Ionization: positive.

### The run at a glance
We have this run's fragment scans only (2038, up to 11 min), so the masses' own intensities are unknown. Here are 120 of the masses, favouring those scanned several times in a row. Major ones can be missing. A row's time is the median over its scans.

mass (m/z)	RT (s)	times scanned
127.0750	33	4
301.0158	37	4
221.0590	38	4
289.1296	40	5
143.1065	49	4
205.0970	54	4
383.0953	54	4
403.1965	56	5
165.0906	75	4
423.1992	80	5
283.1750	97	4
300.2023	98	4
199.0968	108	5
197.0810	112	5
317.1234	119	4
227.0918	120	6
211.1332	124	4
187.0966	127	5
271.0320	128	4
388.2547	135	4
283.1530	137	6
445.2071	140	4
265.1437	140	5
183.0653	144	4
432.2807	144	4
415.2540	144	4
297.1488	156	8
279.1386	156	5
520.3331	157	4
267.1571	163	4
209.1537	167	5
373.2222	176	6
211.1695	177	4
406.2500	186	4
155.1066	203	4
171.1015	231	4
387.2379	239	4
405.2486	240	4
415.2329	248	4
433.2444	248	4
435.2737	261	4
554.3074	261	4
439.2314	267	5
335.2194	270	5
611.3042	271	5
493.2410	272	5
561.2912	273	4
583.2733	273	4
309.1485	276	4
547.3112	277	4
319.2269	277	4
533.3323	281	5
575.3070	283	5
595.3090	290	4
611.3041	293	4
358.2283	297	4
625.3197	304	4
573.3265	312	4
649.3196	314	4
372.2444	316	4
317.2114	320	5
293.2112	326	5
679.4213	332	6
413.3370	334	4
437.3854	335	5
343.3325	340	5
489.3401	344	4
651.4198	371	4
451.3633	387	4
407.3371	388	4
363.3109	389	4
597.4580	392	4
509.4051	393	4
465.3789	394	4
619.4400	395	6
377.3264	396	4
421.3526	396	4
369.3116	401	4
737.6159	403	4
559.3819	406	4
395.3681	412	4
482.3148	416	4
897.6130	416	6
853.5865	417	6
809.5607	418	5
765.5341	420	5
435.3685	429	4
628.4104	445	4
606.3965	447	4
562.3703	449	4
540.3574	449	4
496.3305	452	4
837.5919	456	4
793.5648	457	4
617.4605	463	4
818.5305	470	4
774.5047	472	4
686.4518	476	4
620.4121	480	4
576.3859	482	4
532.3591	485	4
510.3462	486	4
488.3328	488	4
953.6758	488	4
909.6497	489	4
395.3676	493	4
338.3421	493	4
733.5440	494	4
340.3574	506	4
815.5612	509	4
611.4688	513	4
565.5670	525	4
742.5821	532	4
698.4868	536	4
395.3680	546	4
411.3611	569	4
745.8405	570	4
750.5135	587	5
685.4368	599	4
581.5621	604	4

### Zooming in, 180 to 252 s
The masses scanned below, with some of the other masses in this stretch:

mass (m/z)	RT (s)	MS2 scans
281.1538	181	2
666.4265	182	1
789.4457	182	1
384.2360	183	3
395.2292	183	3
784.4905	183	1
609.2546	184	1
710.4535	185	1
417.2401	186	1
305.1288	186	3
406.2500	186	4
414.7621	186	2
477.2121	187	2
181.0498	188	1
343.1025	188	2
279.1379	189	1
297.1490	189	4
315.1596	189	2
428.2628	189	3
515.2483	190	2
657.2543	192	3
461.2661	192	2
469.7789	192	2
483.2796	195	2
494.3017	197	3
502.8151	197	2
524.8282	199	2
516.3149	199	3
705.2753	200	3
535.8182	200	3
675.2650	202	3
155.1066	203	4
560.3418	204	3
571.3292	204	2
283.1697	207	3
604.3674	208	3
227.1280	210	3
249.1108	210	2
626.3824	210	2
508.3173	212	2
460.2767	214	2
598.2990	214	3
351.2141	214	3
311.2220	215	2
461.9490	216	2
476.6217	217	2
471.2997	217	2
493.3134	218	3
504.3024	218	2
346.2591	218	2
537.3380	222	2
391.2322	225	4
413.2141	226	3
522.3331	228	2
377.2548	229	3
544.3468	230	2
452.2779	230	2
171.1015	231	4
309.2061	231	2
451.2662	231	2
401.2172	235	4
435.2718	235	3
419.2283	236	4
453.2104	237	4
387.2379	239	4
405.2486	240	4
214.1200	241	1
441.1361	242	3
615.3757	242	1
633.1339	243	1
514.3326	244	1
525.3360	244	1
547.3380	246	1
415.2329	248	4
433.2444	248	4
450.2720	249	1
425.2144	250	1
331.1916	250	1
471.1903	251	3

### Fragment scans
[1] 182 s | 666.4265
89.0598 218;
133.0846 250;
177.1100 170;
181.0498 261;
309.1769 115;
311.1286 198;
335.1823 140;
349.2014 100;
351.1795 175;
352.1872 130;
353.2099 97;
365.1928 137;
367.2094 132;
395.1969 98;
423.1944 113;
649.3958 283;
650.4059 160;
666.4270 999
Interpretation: Ion formula probably C29H64NO15+. A better scan would help confirm this.

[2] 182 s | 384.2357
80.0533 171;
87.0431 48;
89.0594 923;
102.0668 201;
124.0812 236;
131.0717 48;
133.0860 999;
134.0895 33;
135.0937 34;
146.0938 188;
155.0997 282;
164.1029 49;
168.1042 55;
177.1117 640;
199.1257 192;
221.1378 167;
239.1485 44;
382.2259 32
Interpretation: By mass alone: 133.0860 C6H13O3+, 89.0594 C4H9O2+. Often a marker: 133.0860 (polyethylene glycol unit), 89.0594 (polyethylene glycol unit); isomers are possible. Formula: undetermined. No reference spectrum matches.

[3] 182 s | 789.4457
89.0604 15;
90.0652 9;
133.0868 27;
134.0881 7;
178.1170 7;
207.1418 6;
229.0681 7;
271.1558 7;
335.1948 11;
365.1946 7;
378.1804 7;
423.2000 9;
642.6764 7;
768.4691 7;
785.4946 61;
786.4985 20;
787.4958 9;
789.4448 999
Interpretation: Ion formula probably C34H70NaO18+. This ion alone may not settle the call.

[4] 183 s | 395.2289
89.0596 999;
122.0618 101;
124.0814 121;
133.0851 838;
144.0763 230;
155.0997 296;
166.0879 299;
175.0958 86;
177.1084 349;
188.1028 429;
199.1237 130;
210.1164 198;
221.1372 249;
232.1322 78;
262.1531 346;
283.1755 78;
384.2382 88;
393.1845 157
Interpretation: By mass alone: 144.0763 C5H10N3O2+, 89.0596 C4H9O2+. Often a marker: 89.0596 (polyethylene glycol unit); isomers are possible. Formula: undetermined. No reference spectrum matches.

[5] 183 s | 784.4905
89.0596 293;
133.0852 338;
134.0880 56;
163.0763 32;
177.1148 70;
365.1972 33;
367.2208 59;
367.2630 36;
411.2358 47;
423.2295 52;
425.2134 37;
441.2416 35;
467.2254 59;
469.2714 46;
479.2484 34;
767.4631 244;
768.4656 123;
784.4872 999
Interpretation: Ion formula probably C34H74NO18+.
Peak assignments: 784.4872 = C34H74NO18+ (precursor); 767.4631 = C34H71O18+ loss of NH3; 411.2358 = C22H35O7+; 367.2630 = C25H35O2+; 365.1972 = C20H29O6+; 177.1148 = C11H15NO+•; 163.0763 = C10H11O2+; 133.0852 = C6H13O3+; 89.0596 = C4H9O2+

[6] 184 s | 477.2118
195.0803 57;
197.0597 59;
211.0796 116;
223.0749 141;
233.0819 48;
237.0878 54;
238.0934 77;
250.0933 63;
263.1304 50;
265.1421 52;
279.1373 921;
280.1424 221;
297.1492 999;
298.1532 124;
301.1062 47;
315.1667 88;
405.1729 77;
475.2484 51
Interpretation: C25H33O9+; most likely C25H32O9 as [M+H]+. No structure assigned.
Peak assignments: 301.1062 = C17H17O5+; 297.1492 = C19H21O3+; 279.1373 = C19H19O2+; 223.0749 = C15H11O2+; 197.0597 = C13H9O2+; 195.0803 = C14H11O+

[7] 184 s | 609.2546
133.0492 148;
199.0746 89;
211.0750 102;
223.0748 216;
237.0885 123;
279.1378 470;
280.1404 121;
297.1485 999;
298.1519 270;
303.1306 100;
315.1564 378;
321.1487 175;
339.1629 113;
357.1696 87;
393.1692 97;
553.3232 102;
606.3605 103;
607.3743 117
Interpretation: C30H41O13+; most likely C30H40O13 as [M+H]+. No structure assigned. A better scan would help confirm this.
Peak assignments: 357.1696 = C21H25O5+; 321.1487 = C21H21O3+; 297.1485 = C19H21O3+; 279.1378 = C19H19O2+; 223.0748 = C15H11O2+; 211.0750 = C14H11O2+; 199.0746 = C13H11O2+; 133.0492 = C5H9O4+

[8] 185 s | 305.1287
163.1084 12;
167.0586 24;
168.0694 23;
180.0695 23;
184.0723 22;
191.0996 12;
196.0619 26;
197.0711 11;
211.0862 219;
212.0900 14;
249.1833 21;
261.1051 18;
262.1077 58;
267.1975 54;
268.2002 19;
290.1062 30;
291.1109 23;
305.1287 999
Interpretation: C19H17N2O2+; most likely C19H16N2O2 as [M+H]+. No structure assigned.

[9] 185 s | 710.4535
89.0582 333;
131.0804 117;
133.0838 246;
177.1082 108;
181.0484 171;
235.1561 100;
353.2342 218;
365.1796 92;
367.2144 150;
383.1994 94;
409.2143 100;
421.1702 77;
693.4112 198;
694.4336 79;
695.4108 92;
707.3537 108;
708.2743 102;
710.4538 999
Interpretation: Ion formula probably C31H68NO16+. A better scan would help confirm this.

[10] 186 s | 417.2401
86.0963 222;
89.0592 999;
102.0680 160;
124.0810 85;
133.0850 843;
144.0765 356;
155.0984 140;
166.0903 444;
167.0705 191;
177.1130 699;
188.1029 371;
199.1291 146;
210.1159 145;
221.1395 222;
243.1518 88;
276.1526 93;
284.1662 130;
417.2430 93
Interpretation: By mass alone: 144.0765 C5H10N3O2+, 89.0592 C4H9O2+, 86.0963 C5H12N+. Often a marker: 89.0592 (polyethylene glycol unit), 86.0963 (leucine or isoleucine immonium); isomers are possible. Formula: undetermined. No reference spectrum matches.

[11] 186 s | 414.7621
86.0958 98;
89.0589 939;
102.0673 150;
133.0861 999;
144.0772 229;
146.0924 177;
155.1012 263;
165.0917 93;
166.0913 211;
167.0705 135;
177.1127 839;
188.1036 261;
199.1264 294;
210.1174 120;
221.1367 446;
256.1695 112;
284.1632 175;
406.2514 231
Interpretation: By mass alone: 165.0917 C10H13O2+, 146.0924 C5H12N3O2+, 133.0861 C6H13O3+, 86.0958 C5H12N+. Often a marker: 133.0861 (polyethylene glycol unit); isomers are possible. Formula: undetermined. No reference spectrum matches.

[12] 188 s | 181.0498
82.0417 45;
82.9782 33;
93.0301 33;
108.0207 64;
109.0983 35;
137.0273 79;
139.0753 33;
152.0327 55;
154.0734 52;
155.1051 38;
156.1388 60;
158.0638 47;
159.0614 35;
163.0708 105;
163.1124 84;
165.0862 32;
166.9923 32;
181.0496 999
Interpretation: Ion formula probably C9H9O4+. A better scan would help confirm this.

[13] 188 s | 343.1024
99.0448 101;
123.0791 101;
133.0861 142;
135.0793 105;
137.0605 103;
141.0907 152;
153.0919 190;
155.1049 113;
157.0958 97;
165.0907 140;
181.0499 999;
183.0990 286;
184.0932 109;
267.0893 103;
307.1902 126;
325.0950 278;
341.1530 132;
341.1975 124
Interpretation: Ion formula probably C15H19O9+.
Peak assignments: 181.0499 = C9H9O4+; 165.0907 = C10H13O2+; 153.0919 = C9H13O2+; 141.0907 = C8H13O2+; 137.0605 = C8H9O2+; 133.0861 = C6H13O3+; 99.0448 = C5H7O2+

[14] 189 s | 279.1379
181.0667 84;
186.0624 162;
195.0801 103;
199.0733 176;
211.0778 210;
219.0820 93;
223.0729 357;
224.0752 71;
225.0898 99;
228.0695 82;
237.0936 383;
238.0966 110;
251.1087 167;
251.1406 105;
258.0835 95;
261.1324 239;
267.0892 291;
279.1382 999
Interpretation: Ion formula probably C19H19O2+. Much of the strong signal is not assigned to this ion.

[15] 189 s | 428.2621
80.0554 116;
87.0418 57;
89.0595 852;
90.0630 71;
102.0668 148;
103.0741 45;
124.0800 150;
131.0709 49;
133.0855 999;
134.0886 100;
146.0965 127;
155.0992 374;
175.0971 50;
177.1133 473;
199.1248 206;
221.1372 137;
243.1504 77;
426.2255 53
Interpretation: Ion formula probably C22H38NO7+. A better scan would help confirm this.
Peak assignments: 175.0971 = C8H15O4+; 146.0965 = C10H12N+; 133.0855 = C6H13O3+; 131.0709 = C6H11O3+; 89.0595 = C4H9O2+

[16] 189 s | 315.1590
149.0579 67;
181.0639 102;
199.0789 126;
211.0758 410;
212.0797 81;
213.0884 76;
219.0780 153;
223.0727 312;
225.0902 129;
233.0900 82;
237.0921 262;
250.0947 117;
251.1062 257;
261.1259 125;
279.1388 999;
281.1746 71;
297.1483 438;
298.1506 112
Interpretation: C19H23O4+; most likely C19H22O4 as [M+H]+. No structure assigned.
Peak assignments: 297.1483 = C19H21O3+ loss of H2O; 279.1388 = C19H19O2+ loss of 2 H2O; 251.1062 = C17H15O2+; 237.0921 = C16H13O2+; 225.0902 = C15H13O2+ loss of C4H10O2; 211.0758 = C14H11O2+; 181.0639 = C13H9O+

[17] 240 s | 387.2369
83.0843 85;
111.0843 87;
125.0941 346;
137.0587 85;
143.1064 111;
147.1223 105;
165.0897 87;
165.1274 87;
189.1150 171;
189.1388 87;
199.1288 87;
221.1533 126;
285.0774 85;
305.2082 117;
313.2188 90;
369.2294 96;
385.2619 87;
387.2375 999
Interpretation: Ion formula probably C20H35O7+. A better scan would help confirm this.

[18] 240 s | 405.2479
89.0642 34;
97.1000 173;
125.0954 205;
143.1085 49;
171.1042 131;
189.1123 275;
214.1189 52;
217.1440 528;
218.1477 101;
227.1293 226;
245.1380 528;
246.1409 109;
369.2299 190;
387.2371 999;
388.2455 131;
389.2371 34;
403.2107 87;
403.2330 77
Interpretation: Ion formula probably C20H37O8+.
Peak assignments: 387.2371 = C20H35O7+ loss of H2O; 245.1380 = C12H21O5+; 217.1440 = C11H21O4+; 189.1123 = C9H17O4+; 125.0954 = C8H13O+

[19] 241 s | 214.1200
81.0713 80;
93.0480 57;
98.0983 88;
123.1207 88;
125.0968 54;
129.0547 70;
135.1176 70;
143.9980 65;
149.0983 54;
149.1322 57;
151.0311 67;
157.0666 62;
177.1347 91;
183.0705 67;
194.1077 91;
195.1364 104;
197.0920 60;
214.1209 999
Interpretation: The ion is C12H17NNaO+. This ion alone may not settle the call.

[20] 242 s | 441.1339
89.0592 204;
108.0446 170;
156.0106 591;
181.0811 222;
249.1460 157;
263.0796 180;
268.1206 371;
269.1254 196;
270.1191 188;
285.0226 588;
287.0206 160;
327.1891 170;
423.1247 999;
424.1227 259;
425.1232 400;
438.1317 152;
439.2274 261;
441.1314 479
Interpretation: Precursor loses H2O to 423.1247. By mass alone: 108.0446 C6H6NO+, 89.0592 C4H9O2+. Often a marker: 89.0592 (polyethylene glycol unit); isomers are possible. Formula: undetermined. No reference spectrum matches.

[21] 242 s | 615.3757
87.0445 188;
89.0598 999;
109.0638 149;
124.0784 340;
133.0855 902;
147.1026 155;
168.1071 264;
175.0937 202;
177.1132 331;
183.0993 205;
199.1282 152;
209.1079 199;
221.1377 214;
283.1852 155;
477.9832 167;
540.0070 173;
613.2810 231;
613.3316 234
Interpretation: By mass alone: 89.0598 C4H9O2+, 87.0445 C4H7O2+. Often a marker: 89.0598 (polyethylene glycol unit); isomers are possible. Formula: undetermined. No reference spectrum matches.

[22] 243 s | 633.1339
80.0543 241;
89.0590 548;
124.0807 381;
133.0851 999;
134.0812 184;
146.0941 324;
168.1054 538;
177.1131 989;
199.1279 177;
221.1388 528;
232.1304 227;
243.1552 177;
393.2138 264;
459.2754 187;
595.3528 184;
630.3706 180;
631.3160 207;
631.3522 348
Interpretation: By mass alone: 134.0812 C5H12NO3+, 89.0590 C4H9O2+. Often a marker: 89.0590 (polyethylene glycol unit); isomers are possible. Formula: undetermined. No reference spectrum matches.

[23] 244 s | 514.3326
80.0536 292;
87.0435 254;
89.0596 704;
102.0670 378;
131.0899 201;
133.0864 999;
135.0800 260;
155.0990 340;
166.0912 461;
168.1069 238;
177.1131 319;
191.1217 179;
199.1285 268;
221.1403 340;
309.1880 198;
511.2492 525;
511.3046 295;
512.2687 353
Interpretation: By mass alone: 133.0864 C6H13O3+, 89.0596 C4H9O2+, 87.0435 C4H7O2+. Often a marker: 133.0864 (polyethylene glycol unit), 89.0596 (polyethylene glycol unit); isomers are possible. Formula: undetermined. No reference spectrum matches.

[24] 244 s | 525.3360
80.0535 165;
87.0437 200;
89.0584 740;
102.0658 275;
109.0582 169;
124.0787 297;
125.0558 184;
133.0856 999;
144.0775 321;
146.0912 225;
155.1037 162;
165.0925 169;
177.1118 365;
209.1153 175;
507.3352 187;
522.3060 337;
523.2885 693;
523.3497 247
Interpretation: By mass alone: 102.0658 C3H8N3O+, 87.0437 C4H7O2+. Formula: undetermined. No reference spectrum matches.

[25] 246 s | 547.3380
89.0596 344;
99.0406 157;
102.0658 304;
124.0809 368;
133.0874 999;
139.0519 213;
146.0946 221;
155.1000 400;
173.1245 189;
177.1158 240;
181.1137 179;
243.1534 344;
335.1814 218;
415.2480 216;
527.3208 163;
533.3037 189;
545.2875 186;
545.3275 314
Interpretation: By mass alone: 102.0658 C3H8N3O+, 89.0596 C4H9O2+. Often a marker: 89.0596 (polyethylene glycol unit); isomers are possible. Formula: undetermined. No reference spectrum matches.

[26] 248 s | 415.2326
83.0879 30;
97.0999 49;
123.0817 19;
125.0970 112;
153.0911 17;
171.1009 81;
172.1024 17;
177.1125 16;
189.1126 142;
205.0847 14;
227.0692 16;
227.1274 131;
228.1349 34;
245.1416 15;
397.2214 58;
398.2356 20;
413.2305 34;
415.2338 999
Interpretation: Ion formula probably C21H35O8+.
Peak assignments: 415.2338 = C21H35O8+ (precursor); 397.2214 = C21H33O7+ loss of H2O; 227.1274 = C12H19O4+; 189.1126 = C9H17O4+; 177.1125 = C8H17O4+; 171.1009 = C9H15O3+; 153.0911 = C9H13O2+; 125.0970 = C8H13O+

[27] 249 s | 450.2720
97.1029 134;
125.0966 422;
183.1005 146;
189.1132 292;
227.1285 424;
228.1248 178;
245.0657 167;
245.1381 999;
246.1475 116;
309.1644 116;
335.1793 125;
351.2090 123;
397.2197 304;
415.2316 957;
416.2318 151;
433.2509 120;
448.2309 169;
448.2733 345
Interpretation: Ion formula probably C21H40NO9+.
Peak assignments: 415.2316 = C21H35O8+ loss of H2O + NH3; 245.1381 = C12H21O5+; 245.0657 = C10H13O7+; 227.1285 = C12H19O4+; 125.0966 = C8H13O+

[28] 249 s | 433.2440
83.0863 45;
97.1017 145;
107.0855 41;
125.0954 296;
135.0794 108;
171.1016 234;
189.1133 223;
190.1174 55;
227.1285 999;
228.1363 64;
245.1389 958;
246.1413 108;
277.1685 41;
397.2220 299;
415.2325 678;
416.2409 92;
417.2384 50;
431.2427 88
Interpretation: Ion formula probably C21H37O9+.
Peak assignments: 415.2325 = C21H35O8+ loss of H2O; 397.2220 = C21H33O7+ loss of 2 H2O; 245.1389 = C12H21O5+; 227.1285 = C12H19O4+; 171.1016 = C9H15O3+; 125.0954 = C8H13O+; 107.0855 = C8H11+; 97.1017 = C7H13+; 83.0863 = C6H11+

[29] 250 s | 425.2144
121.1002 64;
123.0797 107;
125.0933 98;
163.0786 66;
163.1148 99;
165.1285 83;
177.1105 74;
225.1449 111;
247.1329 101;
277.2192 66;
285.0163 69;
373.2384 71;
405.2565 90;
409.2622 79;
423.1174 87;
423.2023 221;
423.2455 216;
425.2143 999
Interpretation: Formula: undetermined. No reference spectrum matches.

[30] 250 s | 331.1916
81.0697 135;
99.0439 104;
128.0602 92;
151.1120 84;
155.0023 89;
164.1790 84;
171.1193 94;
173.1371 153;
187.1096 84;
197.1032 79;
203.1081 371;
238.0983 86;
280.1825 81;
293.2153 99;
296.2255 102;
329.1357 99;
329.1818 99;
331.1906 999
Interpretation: By mass alone: 151.1120 C10H15O+, 99.0439 C5H7O2+, 81.0697 C6H9+. Formula: undetermined. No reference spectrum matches.

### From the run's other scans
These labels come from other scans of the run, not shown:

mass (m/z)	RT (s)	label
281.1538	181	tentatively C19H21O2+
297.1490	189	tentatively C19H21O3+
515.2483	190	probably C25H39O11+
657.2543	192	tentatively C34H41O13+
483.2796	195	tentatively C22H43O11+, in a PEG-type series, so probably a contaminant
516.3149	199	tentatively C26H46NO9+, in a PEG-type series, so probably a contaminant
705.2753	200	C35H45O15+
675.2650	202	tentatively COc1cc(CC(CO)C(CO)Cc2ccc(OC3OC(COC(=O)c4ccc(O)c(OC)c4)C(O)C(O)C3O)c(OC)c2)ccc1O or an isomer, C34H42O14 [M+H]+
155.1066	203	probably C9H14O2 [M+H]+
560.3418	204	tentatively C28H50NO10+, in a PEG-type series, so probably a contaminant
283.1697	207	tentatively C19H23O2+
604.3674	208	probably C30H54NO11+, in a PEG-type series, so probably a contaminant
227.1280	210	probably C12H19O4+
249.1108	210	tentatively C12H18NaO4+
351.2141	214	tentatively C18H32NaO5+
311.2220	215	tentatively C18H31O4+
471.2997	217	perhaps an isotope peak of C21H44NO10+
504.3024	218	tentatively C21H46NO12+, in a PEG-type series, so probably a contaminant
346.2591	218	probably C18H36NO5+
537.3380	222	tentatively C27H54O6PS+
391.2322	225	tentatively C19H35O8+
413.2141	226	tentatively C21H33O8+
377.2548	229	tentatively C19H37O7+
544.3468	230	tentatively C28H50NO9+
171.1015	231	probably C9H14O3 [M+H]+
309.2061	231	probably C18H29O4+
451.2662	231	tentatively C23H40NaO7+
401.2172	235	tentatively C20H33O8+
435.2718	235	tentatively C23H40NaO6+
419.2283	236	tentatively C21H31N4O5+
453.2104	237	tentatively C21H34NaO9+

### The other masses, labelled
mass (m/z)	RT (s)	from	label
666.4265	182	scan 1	tentatively C29H64NO15+
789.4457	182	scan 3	tentatively C34H70NaO18+
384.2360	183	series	probably an ethoxylated polymer, in a series with steps of C2H4O
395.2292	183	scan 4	unassigned
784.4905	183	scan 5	tentatively C34H74NO18+, in a PEG-type series, so probably a contaminant
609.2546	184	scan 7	probably C30H40O13 [M+H]+
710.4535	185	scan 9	tentatively C31H68NO16+
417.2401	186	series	probably an ethoxylated polymer, in a series with steps of C2H4O
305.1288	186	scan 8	probably C19H16N2O2 [M+H]+
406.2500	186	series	probably an ethoxylated polymer, in a series with steps of C2H4O
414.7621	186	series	probably an ethoxylated polymer, in a series with steps of C2H4O
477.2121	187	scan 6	probably C25H32O9 [M+H]+
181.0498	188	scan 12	tentatively C9H9O4+
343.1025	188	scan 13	tentatively C15H19O9+
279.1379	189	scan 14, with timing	probably [M+H-2H2O]+ of the molecule that gives 315.1596 (C19H22O4)
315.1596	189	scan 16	probably C19H22O4 [M+H]+
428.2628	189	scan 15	tentatively C22H38NO7+, in a PEG-type series, so probably a contaminant
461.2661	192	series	probably an ethoxylated polymer, in a series with steps of C2H4O
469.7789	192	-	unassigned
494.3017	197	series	probably an ethoxylated polymer, in a series with steps of C2H4O
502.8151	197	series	probably an ethoxylated polymer, in a series with steps of C2H4O
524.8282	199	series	probably an ethoxylated polymer, in a series with steps of C2H4O
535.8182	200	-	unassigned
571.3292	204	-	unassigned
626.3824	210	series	probably an ethoxylated polymer, in a series with steps of C2H4O
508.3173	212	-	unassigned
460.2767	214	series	probably an ethoxylated polymer, in a series with steps of C2H4O
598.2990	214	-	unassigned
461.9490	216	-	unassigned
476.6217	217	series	probably an ethoxylated polymer, in a series with steps of C2H4O
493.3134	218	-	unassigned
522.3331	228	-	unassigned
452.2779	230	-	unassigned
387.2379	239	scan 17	tentatively C20H35O7+
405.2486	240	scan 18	tentatively C20H37O8+
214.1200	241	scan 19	probably C12H17NNaO+
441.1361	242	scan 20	unassigned
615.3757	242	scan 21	unassigned
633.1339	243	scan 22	unassigned
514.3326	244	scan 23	unassigned
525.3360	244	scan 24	unassigned
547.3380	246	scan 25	unassigned
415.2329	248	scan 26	tentatively C21H35O8+
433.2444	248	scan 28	tentatively C21H37O9+
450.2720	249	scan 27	tentatively C21H40NO9+
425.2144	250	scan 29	unassigned
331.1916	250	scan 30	unassigned
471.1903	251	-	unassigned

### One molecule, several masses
- At 189 s, 2 masses probably come from one molecule, C19H22O4: 315.1596 [M+H]+ and 279.1379 [M+H-2H2O]+.